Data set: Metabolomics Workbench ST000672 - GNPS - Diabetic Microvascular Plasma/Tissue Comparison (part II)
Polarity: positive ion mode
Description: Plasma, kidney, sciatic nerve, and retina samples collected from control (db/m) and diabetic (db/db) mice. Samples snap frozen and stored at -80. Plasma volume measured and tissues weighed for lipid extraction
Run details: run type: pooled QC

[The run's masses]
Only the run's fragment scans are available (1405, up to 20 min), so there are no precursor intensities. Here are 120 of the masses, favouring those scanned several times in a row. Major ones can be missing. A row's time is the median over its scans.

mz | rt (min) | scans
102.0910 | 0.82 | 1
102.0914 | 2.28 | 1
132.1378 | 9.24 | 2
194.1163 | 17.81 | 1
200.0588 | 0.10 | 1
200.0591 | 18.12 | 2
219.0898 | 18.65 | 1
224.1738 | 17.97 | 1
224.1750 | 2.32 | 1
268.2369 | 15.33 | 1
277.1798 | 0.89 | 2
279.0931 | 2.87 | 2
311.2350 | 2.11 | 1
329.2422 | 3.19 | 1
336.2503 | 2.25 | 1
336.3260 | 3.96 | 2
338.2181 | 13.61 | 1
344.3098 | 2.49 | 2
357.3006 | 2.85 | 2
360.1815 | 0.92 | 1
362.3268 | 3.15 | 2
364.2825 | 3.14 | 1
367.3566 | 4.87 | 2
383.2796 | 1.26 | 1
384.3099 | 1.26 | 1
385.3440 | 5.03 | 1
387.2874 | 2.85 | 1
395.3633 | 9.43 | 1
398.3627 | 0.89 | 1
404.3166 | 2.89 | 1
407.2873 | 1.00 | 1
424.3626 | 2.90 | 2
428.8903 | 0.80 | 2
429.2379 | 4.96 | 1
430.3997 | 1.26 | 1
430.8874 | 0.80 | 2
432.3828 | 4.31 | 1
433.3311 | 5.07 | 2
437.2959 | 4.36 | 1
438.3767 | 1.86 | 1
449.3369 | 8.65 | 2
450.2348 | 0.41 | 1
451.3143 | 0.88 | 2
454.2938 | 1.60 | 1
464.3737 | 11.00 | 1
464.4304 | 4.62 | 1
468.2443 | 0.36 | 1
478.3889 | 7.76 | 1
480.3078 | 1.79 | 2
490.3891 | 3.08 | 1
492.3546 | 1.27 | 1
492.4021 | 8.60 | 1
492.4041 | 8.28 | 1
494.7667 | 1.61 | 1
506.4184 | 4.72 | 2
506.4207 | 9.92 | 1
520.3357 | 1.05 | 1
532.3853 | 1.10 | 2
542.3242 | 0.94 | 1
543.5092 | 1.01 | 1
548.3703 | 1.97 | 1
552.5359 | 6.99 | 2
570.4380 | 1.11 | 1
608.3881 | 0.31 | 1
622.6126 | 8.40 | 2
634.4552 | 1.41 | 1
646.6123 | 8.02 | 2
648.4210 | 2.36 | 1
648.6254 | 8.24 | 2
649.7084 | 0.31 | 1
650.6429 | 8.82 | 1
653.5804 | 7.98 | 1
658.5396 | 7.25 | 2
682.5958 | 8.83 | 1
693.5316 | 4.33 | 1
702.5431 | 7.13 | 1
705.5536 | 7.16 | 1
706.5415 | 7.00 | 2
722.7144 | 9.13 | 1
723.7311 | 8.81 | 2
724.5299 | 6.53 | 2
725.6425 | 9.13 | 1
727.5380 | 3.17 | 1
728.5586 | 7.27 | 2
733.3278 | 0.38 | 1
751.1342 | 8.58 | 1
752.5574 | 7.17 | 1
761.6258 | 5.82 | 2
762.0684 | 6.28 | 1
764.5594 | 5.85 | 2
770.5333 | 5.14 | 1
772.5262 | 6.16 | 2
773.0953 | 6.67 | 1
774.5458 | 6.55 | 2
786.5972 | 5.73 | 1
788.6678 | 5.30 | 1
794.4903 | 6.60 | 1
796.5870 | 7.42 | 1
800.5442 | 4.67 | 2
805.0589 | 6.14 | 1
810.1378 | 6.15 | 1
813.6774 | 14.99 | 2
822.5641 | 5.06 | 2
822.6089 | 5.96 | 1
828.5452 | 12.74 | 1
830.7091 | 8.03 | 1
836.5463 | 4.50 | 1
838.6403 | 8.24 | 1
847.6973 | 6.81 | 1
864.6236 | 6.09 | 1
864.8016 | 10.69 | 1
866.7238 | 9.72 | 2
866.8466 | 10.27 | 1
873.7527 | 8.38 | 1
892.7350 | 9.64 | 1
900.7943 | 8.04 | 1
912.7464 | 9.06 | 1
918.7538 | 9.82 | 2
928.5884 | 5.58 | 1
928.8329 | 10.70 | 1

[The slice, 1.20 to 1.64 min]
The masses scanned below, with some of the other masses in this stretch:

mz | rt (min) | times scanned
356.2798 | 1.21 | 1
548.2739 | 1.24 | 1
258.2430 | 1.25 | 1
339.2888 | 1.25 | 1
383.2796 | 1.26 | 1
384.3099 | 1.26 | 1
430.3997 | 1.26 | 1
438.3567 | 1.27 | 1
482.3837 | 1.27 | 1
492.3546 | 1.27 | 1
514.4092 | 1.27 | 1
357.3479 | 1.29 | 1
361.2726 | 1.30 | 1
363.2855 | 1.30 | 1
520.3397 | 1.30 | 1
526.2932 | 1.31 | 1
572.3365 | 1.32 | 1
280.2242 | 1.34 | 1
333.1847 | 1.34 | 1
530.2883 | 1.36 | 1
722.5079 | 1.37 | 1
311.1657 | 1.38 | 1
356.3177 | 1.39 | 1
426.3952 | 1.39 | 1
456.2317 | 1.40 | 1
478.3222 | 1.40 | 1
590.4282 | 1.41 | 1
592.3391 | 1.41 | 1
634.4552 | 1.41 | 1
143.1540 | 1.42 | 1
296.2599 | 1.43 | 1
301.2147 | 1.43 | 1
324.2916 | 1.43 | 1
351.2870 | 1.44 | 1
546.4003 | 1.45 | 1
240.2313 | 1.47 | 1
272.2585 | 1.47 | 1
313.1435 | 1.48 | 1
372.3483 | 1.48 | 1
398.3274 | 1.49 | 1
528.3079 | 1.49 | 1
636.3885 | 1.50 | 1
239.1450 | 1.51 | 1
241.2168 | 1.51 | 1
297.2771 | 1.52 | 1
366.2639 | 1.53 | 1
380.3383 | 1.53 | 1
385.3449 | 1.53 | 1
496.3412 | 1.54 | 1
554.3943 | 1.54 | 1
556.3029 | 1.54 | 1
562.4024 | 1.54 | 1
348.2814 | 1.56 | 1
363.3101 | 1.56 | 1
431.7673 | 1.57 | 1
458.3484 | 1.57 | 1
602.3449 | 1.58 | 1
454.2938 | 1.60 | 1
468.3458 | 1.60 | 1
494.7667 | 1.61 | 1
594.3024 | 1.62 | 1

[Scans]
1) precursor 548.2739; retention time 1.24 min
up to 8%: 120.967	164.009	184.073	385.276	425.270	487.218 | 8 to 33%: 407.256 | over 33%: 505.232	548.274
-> Ion formula C27H44NNaO7P+; adduct and structure open. Class: Glycerophospholipids.
Peak assignments:
164.009 C2H8NNaO4P+
407.256 C25H36NaO3+
505.232 C25H39NaO7P+ (C2H5N lost)
548.274 precursor

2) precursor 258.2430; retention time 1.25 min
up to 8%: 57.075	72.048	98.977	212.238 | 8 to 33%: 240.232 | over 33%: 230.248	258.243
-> Ion C15H32NO2+, likely [M+H]+ of C15H31NO2; structure open.
Peak assignments:
212.238 C14H30N+ (CH2O2 lost)
230.248 C14H32NO+ (CO lost)
240.232 C15H30NO+ (H2O lost)
258.243 precursor

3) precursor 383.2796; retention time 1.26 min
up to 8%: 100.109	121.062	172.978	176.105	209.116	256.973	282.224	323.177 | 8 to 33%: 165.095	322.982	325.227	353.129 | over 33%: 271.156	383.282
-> Ion formula C22H39O5+; adduct and structure open.
Candidates for C22H38O5 [M+H]+, with the chance of each:
Unoprostone, CCCCCCCC(=O)CCC1C(O)CC(O)C1CC=CCCCC(=O)O (14%)
misoprostol, CCCCC(C)(O)CC=CC1C(O)CC(=O)C1CCCCCCC(=O)OC (4%)
something else (82%)
Peak assignments:
271.156 C14H23O5+
383.282 precursor

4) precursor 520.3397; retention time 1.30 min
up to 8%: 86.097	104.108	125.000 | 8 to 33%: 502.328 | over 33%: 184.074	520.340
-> LPC 18:2, C26H50NO7P, [M+H]+; lysophosphatidylcholine by its class-specific fragments.
Peak assignments:
104.108 C5H14NO+
125.000 C2H6O4P+
184.074 C5H15NO4P+
502.328 C26H49NO6P+ (H2O lost)
520.340 precursor

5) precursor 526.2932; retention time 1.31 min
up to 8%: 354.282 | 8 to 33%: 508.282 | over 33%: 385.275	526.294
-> lysophosphatidylethanolamine; LPE 22:6; C27H44NO7P; [M+H]+.
Peak assignments:
385.275 C25H37O3+
508.282 C27H43NO6P+ (H2O lost)
526.294 precursor

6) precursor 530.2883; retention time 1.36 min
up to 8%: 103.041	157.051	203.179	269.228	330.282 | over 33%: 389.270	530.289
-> Ion formula C26H45NO8P+; adduct and structure open. Class: Glycerophospholipids.
Peak assignments:
203.179 C15H23+
269.228 C20H29+
389.270 C24H37O4+
530.289 precursor

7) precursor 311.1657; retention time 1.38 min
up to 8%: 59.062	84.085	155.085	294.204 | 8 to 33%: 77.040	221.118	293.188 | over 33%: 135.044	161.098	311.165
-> [M+H]+ of C20H22O3; a weak lead is Avobenzone, COc1ccc(C(=O)CC(=O)c2ccc(C(C)(C)C)cc2)cc1 or something close to it. This scan alone may not settle the call.
Candidates for C20H22O3 [M+H]+, with the chance of each:
Avobenzone, COc1ccc(C(=O)CC(=O)c2ccc(C(C)(C)C)cc2)cc1 (40%)
something else (60%)
Peak assignments:
77.040 C6H5+
135.044 C8H7O2+
221.118 C13H17O3+ (C7H6 lost)
311.165 precursor

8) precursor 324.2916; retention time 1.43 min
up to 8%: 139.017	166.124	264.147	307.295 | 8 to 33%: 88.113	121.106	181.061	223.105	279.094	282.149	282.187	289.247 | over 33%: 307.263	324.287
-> Small ions: 166.124 C10H16NO+, 88.113 C5H14N+. No formula scored well. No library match.

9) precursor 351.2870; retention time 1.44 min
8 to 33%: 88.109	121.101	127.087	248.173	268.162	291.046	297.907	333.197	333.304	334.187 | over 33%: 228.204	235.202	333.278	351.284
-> Ion formula probably C20H40NaO3+.

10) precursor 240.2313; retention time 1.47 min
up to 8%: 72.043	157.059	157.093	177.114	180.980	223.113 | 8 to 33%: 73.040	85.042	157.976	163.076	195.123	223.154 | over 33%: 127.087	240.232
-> No formula scored well. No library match.

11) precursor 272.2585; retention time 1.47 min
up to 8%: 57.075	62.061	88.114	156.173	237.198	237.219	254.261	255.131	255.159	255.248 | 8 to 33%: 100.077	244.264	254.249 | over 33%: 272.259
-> Ion formula C16H34NO2+; adduct and structure open.
Peak assignments:
62.061 C2H8NO+
100.077 C5H10NO+
244.264 C15H34NO+ (CO lost)
254.249 C16H32NO+ (H2O lost)
272.259 precursor

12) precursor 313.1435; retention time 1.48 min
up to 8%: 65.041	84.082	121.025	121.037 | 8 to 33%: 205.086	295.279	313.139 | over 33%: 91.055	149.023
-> [M+H]+ of C19H20O4; probably Benzyl butyl phthalate, CCCCOC(=O)c1ccccc1C(=O)OCc1ccccc1 or a near isomer. Class: Benzene and substituted derivatives.
Candidates for C19H20O4 [M+H]+, with the chance of each:
Benzyl butyl phthalate, CCCCOC(=O)c1ccccc1C(=O)OCc1ccccc1 (45%)
something else (55%)
Peak assignments:
91.055 C7H7+
149.023 C8H5O3+
205.086 C12H13O3+

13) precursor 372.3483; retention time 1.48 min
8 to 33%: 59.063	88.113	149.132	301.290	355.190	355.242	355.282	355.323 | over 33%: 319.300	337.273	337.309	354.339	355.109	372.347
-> Ion formula C22H46NO3+; adduct and structure open.

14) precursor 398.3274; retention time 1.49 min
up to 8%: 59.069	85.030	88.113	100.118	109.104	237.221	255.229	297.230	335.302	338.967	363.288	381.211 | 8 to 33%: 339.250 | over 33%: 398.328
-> Ion formula probably C23H44NO4+.

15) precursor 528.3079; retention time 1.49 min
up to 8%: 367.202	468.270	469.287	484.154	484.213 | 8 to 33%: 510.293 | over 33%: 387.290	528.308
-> lysophosphatidylethanolamine; LPE 22:5; C27H46NO7P; [M+H]+.
Peak assignments:
367.202 C20H32O4P+
387.290 C25H39O3+
528.308 precursor

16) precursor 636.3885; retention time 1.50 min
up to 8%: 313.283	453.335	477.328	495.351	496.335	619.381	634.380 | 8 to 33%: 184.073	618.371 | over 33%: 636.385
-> Ion formula probably C31H59NO10P+. Another ion of the same compound would help confirm this.
Peak assignments:
184.073 C5H15NO4P+
636.385 precursor

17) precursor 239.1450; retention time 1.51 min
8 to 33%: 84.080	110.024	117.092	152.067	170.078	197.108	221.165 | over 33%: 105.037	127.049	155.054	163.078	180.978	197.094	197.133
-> No formula scored well. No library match.

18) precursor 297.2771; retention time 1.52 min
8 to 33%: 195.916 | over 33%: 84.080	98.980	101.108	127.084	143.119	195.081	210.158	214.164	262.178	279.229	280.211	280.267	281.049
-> Small ions: 84.080 C5H10N+. Commonly read as 84.080 (lysine or pipecolate immonium), though other structures fit. No formula scored well. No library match.

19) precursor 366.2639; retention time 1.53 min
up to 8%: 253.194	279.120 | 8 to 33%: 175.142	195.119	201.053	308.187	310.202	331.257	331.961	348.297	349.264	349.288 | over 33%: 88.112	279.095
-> Losses from the precursor: C4H8 to 310.202. Small ions: 88.112 C5H14N+. No formula scored well. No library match.

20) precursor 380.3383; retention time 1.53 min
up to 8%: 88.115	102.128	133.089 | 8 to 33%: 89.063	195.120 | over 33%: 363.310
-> Small ions: 102.128 C6H16N+. No formula scored well. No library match.

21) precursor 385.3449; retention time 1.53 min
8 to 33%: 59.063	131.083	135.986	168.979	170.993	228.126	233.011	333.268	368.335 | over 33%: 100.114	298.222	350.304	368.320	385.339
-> Ion formula probably C22H45N2O3+. This scan alone may not settle the call.

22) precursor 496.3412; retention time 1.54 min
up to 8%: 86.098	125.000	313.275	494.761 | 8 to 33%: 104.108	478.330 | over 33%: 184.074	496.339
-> Level 3: LPC 16:0 | C24H50NO7P | [M+H]+.
Peak assignments:
104.108 C5H14NO+
125.000 C2H6O4P+
184.074 C5H15NO4P+
313.275 C19H37O3+
478.330 C24H49NO6P+ (H2O lost)
496.339 precursor

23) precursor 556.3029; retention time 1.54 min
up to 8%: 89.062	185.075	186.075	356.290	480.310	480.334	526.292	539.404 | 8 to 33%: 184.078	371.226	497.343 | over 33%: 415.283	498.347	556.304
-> Ion formula probably C28H47NO8P+.

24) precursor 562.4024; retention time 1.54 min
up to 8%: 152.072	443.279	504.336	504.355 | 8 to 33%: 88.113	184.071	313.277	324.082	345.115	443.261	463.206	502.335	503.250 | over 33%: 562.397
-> Small ions: 152.072 C8H10NO2+, 88.113 C5H14N+. No formula scored well. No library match.

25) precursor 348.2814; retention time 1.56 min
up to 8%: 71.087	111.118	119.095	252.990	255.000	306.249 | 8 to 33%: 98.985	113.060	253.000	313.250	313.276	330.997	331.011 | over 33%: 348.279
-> Small ions: 113.060 C6H9O2+. No formula scored well. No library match.

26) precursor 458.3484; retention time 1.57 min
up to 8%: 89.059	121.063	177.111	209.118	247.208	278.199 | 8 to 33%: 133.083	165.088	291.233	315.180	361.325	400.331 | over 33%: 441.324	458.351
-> Ion formula probably C25H48NO6+. Another ion of the same compound would help confirm this.

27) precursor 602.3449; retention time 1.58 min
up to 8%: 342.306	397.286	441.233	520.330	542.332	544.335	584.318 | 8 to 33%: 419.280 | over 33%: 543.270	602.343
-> Tentatively the lipid PC 20:1;O (C28H54NO9P, [M+Na]+).
Peak assignments:
419.280 C25H39O5+
543.270 C25H45NaO9P+ (C3H9N lost)
544.335 C26H52NNaO7P+ (C2H2O2 lost)
602.343 precursor

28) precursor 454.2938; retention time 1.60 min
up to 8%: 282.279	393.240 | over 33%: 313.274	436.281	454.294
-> Level 3: LPE 16:0 | C21H44NO7P | [M+H]+.
Peak assignments:
282.279 C18H36NO+
313.274 C19H37O3+
393.240 C19H38O6P+ (C2H7NO lost)
436.281 C21H43NO6P+ (H2O lost)
454.294 precursor

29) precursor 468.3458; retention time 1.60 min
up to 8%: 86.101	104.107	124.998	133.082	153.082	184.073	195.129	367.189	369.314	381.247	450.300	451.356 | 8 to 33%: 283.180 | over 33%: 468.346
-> Ion formula C23H51NO6P+; adduct and structure open.

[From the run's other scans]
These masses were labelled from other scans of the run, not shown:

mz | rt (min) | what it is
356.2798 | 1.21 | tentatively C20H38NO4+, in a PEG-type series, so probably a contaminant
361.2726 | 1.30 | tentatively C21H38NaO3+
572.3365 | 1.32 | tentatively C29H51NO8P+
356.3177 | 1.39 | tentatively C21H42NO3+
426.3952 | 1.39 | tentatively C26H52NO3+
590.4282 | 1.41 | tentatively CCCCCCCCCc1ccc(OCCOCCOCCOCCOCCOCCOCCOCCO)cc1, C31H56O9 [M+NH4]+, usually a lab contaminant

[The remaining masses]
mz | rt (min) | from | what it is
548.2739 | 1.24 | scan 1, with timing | probably [M+Na]+ of the molecule that gives 526.2932 (LPE 22:6)
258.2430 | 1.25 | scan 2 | probably C15H31NO2 [M+H]+
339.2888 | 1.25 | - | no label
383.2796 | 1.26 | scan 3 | C22H39O5+
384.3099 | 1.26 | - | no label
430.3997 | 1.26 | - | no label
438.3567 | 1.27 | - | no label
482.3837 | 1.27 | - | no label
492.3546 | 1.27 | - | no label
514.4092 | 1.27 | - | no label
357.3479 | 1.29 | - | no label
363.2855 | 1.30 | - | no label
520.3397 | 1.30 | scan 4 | LPC 18:2, C26H50NO7P [M+H]+
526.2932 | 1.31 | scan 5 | LPE 22:6, C27H44NO7P [M+H]+
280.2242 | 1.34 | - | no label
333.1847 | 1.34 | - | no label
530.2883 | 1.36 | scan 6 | C26H45NO8P+
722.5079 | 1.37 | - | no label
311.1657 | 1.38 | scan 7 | tentatively Avobenzone or an isomer, C20H22O3 [M+H]+
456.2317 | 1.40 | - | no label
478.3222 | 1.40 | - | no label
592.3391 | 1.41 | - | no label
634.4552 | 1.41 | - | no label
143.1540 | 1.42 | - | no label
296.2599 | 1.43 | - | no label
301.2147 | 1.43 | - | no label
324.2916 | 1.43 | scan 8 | no label
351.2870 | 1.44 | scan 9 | tentatively C20H40NaO3+
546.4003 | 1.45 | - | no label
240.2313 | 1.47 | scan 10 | no label
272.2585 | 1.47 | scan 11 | C16H34NO2+
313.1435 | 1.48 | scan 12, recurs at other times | likely Benzyl butyl phthalate or an isomer, C19H20O4 [M+H]+, usually a lab contaminant (perhaps background, or a peak's tail)
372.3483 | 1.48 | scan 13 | probably C22H46NO3+
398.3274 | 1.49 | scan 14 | tentatively C23H44NO4+
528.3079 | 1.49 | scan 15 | LPE 22:5, C27H46NO7P [M+H]+
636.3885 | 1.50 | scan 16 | tentatively C31H59NO10P+
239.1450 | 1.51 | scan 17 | no label
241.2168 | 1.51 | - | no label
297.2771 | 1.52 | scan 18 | no label
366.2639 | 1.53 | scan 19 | no label
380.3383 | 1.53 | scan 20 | no label
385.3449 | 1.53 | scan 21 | tentatively C22H45N2O3+
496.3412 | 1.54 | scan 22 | LPC 16:0, C24H50NO7P [M+H]+
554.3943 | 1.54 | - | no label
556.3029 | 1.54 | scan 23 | tentatively C28H47NO8P+
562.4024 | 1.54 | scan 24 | no label
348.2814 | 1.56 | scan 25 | no label
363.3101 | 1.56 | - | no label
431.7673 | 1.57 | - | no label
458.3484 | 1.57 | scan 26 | tentatively C25H48NO6+
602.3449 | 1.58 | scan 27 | tentatively PC 20:1;O, C28H54NO9P [M+Na]+
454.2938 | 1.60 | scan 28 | LPE 16:0, C21H44NO7P [M+H]+
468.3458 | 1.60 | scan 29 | probably C23H51NO6P+
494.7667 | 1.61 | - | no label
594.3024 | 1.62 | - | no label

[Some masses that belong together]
- At 1.31 min, 2 masses probably come from one molecule, LPE 22:6 (C27H44NO7P): 526.2932 [M+H]+ and 548.2739 [M+Na]+.